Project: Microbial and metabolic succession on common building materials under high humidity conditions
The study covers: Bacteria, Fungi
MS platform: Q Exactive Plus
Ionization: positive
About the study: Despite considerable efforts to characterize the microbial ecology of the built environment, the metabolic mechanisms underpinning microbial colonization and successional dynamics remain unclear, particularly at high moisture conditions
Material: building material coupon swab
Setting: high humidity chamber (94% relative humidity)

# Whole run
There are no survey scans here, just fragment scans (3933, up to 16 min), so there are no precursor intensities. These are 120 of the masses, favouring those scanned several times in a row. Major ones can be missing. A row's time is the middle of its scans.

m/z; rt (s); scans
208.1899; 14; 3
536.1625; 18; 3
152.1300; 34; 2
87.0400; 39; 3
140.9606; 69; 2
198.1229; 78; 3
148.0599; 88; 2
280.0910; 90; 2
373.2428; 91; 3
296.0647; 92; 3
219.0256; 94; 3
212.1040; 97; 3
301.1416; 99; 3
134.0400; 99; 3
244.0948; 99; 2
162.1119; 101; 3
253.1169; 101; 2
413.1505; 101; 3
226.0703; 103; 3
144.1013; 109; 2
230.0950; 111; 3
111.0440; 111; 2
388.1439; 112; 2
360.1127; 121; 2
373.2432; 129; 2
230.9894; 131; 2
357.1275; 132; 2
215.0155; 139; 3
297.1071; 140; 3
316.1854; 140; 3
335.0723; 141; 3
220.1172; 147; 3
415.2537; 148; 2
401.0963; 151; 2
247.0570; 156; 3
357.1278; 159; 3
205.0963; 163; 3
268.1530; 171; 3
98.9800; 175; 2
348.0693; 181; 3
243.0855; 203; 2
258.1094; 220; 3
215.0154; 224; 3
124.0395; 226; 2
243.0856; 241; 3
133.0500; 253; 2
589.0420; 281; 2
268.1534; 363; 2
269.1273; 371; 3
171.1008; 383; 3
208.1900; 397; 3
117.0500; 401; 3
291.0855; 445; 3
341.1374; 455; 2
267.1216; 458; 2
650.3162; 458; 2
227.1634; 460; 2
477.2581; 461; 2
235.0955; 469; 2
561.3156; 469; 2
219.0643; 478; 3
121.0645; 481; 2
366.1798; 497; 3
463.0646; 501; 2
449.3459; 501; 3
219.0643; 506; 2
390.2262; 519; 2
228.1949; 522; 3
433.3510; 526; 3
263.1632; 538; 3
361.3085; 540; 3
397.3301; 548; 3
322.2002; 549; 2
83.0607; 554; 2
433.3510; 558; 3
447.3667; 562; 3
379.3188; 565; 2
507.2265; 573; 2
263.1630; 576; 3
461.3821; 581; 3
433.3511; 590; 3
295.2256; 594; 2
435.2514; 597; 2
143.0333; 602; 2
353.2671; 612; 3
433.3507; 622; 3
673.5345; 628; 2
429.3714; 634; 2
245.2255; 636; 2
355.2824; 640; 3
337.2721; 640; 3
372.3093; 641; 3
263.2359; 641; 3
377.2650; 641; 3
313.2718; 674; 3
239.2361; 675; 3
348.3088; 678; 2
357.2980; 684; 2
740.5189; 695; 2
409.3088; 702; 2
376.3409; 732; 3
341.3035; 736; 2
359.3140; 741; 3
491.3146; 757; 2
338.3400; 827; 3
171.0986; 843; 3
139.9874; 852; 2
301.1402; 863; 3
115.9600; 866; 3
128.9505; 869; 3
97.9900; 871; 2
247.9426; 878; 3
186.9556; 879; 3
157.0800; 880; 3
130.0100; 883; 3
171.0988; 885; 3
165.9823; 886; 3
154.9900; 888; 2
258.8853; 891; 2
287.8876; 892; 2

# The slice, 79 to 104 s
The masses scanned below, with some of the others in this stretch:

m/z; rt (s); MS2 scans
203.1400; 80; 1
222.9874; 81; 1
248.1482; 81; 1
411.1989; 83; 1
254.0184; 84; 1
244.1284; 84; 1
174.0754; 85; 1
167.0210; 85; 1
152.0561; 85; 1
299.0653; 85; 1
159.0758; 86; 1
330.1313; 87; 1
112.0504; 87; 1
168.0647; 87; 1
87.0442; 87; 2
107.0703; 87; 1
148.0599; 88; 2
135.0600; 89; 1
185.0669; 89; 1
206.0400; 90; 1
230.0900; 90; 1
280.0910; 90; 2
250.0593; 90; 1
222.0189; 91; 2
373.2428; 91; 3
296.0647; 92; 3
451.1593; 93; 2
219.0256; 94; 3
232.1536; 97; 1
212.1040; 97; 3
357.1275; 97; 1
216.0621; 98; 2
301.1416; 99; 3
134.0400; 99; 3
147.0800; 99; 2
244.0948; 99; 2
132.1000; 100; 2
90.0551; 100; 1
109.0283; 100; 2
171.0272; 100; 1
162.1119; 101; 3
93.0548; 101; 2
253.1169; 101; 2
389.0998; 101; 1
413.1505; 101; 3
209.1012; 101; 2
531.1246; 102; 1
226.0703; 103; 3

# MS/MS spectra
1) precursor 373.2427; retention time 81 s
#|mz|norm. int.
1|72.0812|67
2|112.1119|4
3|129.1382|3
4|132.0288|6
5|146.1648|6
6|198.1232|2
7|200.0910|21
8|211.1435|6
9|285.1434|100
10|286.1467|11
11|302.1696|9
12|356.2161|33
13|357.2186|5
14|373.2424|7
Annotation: C17H33N4O5+; most likely C17H32N4O5 as [M+H]+. No structure assigned. Likely class: Carboxylic acids and derivatives.
Possible structures for C17H32N4O5 [M+H]+ (probability): Kojistatin A, CCC(C)C(NC(=O)C1OC1C(=O)O)C(=O)NCCCCNCCCN, p=0.19 | CC(C)CC(NC(=O)C1OC1C(=O)O)C(=O)N(CCCN)CCCCN, p=0.10 | CCC(C)C(NC(=O)C1OC1C(=O)O)C(=O)NCCCNCCCCN (in silico), p=0.06 | not listed, p=0.65
Peaks: 72.0812: C4H10N+ | 132.0288: C4H6NO4+ | 146.1648: C7H20N3+ | 200.0910: C9H14NO4+ | 211.1435: C11H19N2O2+ | 285.1434: C13H21N2O5+ (loss of C4H12N2) | 302.1696: C13H24N3O5+ (loss of C4H9N) | 356.2161: C17H30N3O5+ (loss of NH3) | 373.2424: C17H33N4O5+ (precursor)

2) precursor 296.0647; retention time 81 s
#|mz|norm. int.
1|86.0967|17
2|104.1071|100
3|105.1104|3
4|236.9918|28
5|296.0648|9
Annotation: Likely Glycero-3-phosphocholine, C[N+](C)(C)CCOP(=O)([O-])OCC(O)CO (C8H20NO6P, [M+K]+). Likely class: Glycerophospholipids.
Possible structures for C8H20NO6P [M+K]+ (probability): Glycero-3-phosphocholine, C[N+](C)(C)CCOP(=O)([O-])OCC(O)CO, p=0.87 | not listed, p=0.13
Peaks: 86.0967: C5H12N+ | 104.1071: C5H14NO+ choline | 236.9918: C5H11KO6P+ (piece *CCOP(=O)([O-])OCC(O)CO) | 296.0648: C8H20KNO6P+ (precursor)

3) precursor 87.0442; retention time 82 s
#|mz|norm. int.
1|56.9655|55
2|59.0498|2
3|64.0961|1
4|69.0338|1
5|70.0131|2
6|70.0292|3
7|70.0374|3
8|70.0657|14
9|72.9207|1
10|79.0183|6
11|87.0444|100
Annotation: Unassigned.

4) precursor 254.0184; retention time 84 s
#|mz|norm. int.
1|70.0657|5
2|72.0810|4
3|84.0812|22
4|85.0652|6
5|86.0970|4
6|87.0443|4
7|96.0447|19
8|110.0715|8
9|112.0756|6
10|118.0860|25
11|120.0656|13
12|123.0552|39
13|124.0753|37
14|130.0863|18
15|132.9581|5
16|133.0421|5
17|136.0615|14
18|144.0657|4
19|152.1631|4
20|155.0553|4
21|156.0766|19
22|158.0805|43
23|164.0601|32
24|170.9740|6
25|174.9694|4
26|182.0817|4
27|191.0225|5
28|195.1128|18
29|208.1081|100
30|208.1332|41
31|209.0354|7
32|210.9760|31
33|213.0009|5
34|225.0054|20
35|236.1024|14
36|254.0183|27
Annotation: No confident match or formula.

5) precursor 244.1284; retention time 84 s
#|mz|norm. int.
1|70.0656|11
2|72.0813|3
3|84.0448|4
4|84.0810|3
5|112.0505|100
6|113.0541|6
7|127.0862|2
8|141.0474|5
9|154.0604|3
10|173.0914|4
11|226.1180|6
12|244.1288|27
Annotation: C10H18N3O4+; most likely C10H17N3O4 as [M+H]+. No structure assigned.
Peaks: 70.0656: C4H8N+ | 84.0448: C4H6NO+ | 112.0505: C4H6N3O+ | 226.1180: C10H16N3O3+ (loss of H2O) | 244.1288: C10H18N3O4+ (precursor)

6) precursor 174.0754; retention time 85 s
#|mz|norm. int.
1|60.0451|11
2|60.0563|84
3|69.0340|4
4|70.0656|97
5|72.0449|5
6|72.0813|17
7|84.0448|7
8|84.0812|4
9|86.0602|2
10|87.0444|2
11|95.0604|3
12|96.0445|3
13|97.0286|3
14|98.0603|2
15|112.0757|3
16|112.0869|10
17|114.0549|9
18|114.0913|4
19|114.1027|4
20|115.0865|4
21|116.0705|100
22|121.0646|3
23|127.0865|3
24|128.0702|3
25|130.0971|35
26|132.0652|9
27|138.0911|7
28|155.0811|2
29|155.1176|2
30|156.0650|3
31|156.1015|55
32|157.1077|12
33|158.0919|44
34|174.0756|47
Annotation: The ion is C7H12NO4+.
Peaks: 60.0451: C2H6NO+ | 70.0656: C4H8N+ | 72.0449: C3H6NO+ | 72.0813: C4H10N+ | 84.0448: C4H6NO+ (loss of C3H6O3) | 114.0549: C5H8NO2+ (loss of C2H4O2) | 116.0705: C5H10NO2+ (loss of C2H2O2) | 132.0652: C5H10NO3+ (loss of C2H2O) | 174.0756: C7H12NO4+ (precursor)

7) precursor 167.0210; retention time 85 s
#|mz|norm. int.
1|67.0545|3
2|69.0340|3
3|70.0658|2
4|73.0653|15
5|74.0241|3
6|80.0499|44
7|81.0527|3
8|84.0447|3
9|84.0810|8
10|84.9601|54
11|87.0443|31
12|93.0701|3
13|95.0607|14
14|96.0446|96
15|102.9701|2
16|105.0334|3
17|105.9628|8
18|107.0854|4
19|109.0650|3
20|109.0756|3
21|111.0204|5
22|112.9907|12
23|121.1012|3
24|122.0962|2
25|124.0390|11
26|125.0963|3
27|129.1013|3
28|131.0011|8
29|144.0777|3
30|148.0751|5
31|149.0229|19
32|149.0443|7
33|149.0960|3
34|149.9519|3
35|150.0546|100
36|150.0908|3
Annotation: Neutral losses: 3 H2O to 112.9907. Small ions: 96.0446 C5H6NO+, 87.0443 C4H7O2+.

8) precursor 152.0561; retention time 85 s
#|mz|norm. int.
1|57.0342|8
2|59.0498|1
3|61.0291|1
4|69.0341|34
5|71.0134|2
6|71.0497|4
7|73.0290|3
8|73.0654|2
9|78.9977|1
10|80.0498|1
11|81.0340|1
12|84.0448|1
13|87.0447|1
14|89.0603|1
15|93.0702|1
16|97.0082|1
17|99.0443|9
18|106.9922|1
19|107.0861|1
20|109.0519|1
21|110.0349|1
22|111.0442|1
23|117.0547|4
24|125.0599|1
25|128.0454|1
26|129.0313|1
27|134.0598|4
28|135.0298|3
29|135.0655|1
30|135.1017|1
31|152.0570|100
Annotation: The ion is C5H6N5O+.
Peaks: 110.0349: C4H4N3O+ (loss of CH2N2) | 135.0298: C5H3N4O+ (loss of NH3) | 152.0570: C5H6N5O+ (precursor)

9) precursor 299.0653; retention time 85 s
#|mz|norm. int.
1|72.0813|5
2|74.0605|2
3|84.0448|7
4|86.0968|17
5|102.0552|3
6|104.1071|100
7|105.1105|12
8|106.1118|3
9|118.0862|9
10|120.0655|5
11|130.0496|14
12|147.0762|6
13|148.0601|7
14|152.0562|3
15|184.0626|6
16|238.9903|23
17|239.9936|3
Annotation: Small ions: 147.0762 C5H11N2O3+, 130.0496 C5H8NO3+, 118.0862 C5H12NO2+, 104.1071 C5H14NO+, 86.0968 C5H12N+, 84.0448 C4H6NO+.

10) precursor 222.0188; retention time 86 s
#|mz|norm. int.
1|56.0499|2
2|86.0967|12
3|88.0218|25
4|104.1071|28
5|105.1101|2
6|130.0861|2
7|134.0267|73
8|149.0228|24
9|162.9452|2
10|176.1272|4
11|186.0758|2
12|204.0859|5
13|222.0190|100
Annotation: Likely choline sulfate, C[N+](C)(C)CCOS(=O)(=O)[O-] (C5H13NO4S, [M+K]+). Likely class: Organic sulfuric acids and derivatives. This ion alone may not settle the call.
Peaks: 86.0967: C5H12N+ | 88.0218: C3H6NS+ | 134.0267: C4H8NO2S+ | 222.0190: C5H13KNO4S+ (precursor)

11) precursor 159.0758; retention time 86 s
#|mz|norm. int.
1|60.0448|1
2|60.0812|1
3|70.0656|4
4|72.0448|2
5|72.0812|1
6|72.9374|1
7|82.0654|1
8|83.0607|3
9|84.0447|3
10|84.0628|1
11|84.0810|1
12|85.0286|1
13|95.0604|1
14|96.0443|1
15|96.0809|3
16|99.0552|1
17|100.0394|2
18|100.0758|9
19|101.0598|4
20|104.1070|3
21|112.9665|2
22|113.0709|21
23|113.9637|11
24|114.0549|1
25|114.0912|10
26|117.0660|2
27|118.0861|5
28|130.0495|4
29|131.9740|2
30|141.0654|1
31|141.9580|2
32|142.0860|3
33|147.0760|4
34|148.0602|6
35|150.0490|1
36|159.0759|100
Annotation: Tentatively 5-hydroxyectoine, CC1=NC(C(=O)O)C(O)CN1 (C6H10N2O3, [M+H]+). Likely class: Carboxylic acids and derivatives.
Possible structures for C6H10N2O3 [M+H]+ (probability): 5-hydroxyectoine, CC1=NC(C(=O)O)C(O)CN1, p=0.52 | not listed, p=0.48
Peaks: 60.0448: C2H6NO+ (loss of C4H5NO2) | 60.0812: C3H10N+ (loss of C3HNO3) | 70.0656: C4H8N+ (loss of C2H3NO3) | 72.0448: C3H6NO+ (loss of C3H5NO2) | 82.0654: C5H8N+ (loss of CH3NO3) | 83.0607: C4H7N2+ (loss of C2H4O3) | 84.0447: C4H6NO+ (loss of C2H5NO2) | 85.0286: C4H5O2+ (loss of C2H6N2O) | 99.0552: C4H7N2O+ (loss of C2H4O2) | 100.0394: C4H6NO2+ (loss of C2H5NO) | 100.0758: C5H10NO+ (loss of CHNO2) | 101.0598: C5H9O2+ (loss of CH2N2O) | 113.0709: C5H9N2O+ (loss of CH2O2) | 114.0549: C5H8NO2+ (loss of CH3NO) | 117.0660: C4H9N2O2+ (loss of C2H2O) | 130.0495: C5H8NO3+ (loss of CH3N) | 141.0654: C6H9N2O2+ (loss of H2O) | 159.0759: C6H11N2O3+ (precursor)

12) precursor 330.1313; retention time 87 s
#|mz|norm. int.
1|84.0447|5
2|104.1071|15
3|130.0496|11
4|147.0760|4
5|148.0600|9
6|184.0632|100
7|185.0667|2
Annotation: Small ions: 130.0496 C5H8NO3+, 104.1071 C5H14NO+, 84.0447 C4H6NO+.

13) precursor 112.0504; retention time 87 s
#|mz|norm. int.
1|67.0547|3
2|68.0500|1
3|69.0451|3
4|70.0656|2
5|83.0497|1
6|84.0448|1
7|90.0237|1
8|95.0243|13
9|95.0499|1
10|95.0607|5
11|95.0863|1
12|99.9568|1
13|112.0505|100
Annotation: C4H6N3O+; most likely C4H5N3O as [M+H]+. No structure assigned. Likely class: Diazines.
Possible structures for C4H5N3O [M+H]+ (probability): Cytosine, N=c1ccnc(O)[nH]1, p=0.36 | Isocytosine, Nc1nc(=O)cc[nH]1, p=0.05 | 4-methanimidoyl-1,3-dihydroimidazol-2-one, N=Cc1c[nH]c(=O)[nH]1, p=0.03 | not listed, p=0.56
Peaks: 69.0451: C3H5N2+ (loss of HNCO) | 95.0243: C4H3N2O+ (loss of NH3) | 112.0505: C4H6N3O+ (precursor)

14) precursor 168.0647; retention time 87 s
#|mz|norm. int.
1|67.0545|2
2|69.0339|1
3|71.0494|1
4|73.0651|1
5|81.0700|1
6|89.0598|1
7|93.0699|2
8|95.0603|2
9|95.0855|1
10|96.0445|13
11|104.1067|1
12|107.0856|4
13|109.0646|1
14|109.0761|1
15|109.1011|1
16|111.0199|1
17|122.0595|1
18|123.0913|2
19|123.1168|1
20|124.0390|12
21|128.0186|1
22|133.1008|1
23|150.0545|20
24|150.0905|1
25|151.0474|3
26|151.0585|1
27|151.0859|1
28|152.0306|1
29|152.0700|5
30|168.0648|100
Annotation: C8H10NO3+; most likely C8H9NO3 as [M+H]+. No structure assigned.
Peaks: 67.0545: C5H7+ | 69.0339: C4H5O+ (loss of C4H5NO2) | 81.0700: C6H9+ (loss of C2HNO3) | 93.0699: C7H9+ (loss of CHNO3) | 96.0445: C5H6NO+ (loss of C3H4O2) | 109.0646: C7H9O+ (loss of CHNO2) | 122.0595: C7H8NO+ (loss of CH2O2) | 124.0390: C6H6NO2+ (loss of C2H4O) | 150.0545: C8H8NO2+ (loss of H2O) | 168.0648: C8H10NO3+ (precursor)

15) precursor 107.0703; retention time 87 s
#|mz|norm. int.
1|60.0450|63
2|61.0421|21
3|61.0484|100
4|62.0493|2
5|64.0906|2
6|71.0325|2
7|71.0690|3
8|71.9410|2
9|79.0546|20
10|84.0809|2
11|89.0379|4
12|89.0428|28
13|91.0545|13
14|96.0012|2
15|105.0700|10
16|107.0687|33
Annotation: The ion is C4H11O3+. A better scan would help confirm this. Some main peaks are unassigned, so the spectrum may be mixed.

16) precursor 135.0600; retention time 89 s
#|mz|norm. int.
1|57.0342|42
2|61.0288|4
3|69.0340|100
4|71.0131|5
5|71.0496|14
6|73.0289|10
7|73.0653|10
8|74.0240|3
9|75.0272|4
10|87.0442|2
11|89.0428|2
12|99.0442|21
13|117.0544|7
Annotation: Small ions: 73.0653 C4H9O+, 71.0496 C4H7O+, 57.0342 C3H5O+.

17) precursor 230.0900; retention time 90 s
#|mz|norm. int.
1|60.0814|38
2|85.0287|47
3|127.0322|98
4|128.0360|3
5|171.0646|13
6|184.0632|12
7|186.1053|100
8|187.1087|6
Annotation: Small ions: 85.0287 C4H5O2+, 60.0814 C3H10N+.

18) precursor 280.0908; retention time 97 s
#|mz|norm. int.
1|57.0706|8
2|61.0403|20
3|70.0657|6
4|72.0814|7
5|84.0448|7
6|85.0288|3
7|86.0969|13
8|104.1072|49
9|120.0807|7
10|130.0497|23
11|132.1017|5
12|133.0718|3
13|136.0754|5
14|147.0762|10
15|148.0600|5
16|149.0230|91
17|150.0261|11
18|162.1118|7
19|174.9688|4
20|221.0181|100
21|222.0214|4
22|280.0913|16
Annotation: This mass peaks at the same time as that of scan 2, and the two masses fit one molecule, C8H20NO6P, as [M+K]+ there and [M+Na]+ here. Likely Glycero-3-phosphocholine, C[N+](C)(C)CCOP(=O)([O-])OCC(O)CO (C8H20NO6P, [M+Na]+). Likely class: Glycerophospholipids. A better scan would help confirm this.
Possible structures for C8H20NO6P [M+Na]+ (probability): Glycero-3-phosphocholine, C[N+](C)(C)CCOP(=O)([O-])OCC(O)CO, p=0.81 | beta-glycerylphosphocholine, C[N+](C)(C)CCOP(=O)([O-])OC(CO)CO, p=0.03 | not listed, p=0.16
Peaks: 57.0706: C4H9+ | 70.0657: C4H8N+ | 72.0814: C4H10N+ | 84.0448: C4H6NO+ | 86.0969: C5H12N+ | 104.1072: C5H14NO+ choline | 120.0807: C8H10N+ | 130.0497: C5H8NO3+ | 132.1017: C6H14NO2+ | 136.0754: C8H10NO+ | 162.1118: C7H16NO3+ | 221.0181: C5H11NaO6P+ (piece *CCOP(=O)([O-])OCC(O)CO) | 280.0913: C8H20NNaO6P+ (precursor)

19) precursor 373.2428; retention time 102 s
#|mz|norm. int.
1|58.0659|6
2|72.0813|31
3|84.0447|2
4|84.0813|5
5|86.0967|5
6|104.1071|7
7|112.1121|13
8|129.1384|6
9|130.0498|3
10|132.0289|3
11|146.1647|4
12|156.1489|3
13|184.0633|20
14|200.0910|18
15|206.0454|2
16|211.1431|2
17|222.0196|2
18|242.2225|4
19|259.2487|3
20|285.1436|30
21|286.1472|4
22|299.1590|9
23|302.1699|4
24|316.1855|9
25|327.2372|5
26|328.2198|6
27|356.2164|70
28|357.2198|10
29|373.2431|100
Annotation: C17H33N4O5+; most likely C17H32N4O5 as [M+H]+. No structure assigned. Likely class: Carboxylic acids and derivatives.
Possible structures for C17H32N4O5 [M+H]+ (probability): Kojistatin A, CCC(C)C(NC(=O)C1OC1C(=O)O)C(=O)NCCCCNCCCN, p=0.19 | CC(C)CC(NC(=O)C1OC1C(=O)O)C(=O)N(CCCN)CCCCN, p=0.10 | CCC(C)C(NC(=O)C1OC1C(=O)O)C(=O)NCCCNCCCCN (in silico), p=0.06 | not listed, p=0.65
Peaks: 58.0659: C3H8N+ | 72.0813: C4H10N+ | 84.0813: C5H10N+ | 86.0967: C5H12N+ | 104.1071: C5H14NO+ | 112.1121: C7H14N+ | 129.1384: C7H17N2+ | 130.0498: C5H8NO3+ | 146.1647: C7H20N3+ | 184.0633: C11H8N2O+• | 200.0910: C9H14NO4+ | 242.2225: C13H28N3O+ | 259.2487: C13H31N4O+ | 285.1436: C13H21N2O5+ (loss of C4H12N2) | 299.1590: C14H23N2O5+ (loss of C3H10N2) | 302.1699: C13H24N3O5+ (loss of C4H9N) | 316.1855: C14H26N3O5+ (loss of C3H7N) | 327.2372: C16H31N4O3+ (loss of CH2O2) | 356.2164: C17H30N3O5+ (loss of NH3) | 373.2431: C17H33N4O5+ (precursor)

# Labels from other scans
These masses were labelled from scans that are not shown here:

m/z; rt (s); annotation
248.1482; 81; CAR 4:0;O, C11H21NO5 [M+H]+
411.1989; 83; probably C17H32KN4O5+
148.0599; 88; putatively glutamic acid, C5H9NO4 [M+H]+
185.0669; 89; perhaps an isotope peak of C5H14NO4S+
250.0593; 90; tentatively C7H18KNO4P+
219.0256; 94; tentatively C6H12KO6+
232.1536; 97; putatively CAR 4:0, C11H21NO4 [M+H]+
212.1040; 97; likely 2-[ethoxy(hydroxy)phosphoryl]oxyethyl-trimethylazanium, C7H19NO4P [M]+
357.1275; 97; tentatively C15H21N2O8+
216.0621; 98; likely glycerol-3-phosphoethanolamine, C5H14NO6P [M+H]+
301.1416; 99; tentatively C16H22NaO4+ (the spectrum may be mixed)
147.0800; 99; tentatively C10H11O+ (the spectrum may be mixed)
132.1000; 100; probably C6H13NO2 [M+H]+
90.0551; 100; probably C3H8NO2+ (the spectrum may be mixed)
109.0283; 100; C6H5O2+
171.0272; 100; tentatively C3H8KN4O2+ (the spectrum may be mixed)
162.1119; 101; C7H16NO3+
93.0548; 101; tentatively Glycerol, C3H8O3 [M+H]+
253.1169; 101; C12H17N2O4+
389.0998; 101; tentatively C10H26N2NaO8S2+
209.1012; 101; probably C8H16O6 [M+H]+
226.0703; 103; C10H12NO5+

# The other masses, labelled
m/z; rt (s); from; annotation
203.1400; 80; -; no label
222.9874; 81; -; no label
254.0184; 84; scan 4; no label
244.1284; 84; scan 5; probably C10H17N3O4 [M+H]+
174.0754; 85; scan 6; C7H12NO4+
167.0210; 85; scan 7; no label
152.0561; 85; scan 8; C5H6N5O+
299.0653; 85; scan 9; no label
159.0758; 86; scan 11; tentatively 5-hydroxyectoine, C6H10N2O3 [M+H]+
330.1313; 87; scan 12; no label
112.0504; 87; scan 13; probably C4H5N3O [M+H]+
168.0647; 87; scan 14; probably C8H9NO3 [M+H]+
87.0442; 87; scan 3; no label
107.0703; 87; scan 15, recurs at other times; probably C4H11O3+ (the spectrum may be mixed) (perhaps background, or a peak's tail)
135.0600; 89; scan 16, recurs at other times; no label (perhaps background, or a peak's tail)
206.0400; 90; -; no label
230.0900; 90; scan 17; no label
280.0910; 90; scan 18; likely Glycero-3-phosphocholine, C8H20NO6P [M+Na]+
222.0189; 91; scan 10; likely choline sulfate, C5H13NO4S [M+K]+
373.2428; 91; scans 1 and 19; probably C17H32N4O5 [M+H]+
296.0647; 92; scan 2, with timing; probably [M+K]+ of the molecule that gives 280.0910 (likely Glycero-3-phosphocholine)
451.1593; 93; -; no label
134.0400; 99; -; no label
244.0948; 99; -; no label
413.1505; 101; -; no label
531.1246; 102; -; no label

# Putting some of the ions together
- At 90 s, 2 masses probably come from one molecule, likely Glycero-3-phosphocholine (C8H20NO6P): 280.0910 [M+Na]+ and 296.0647 [M+K]+.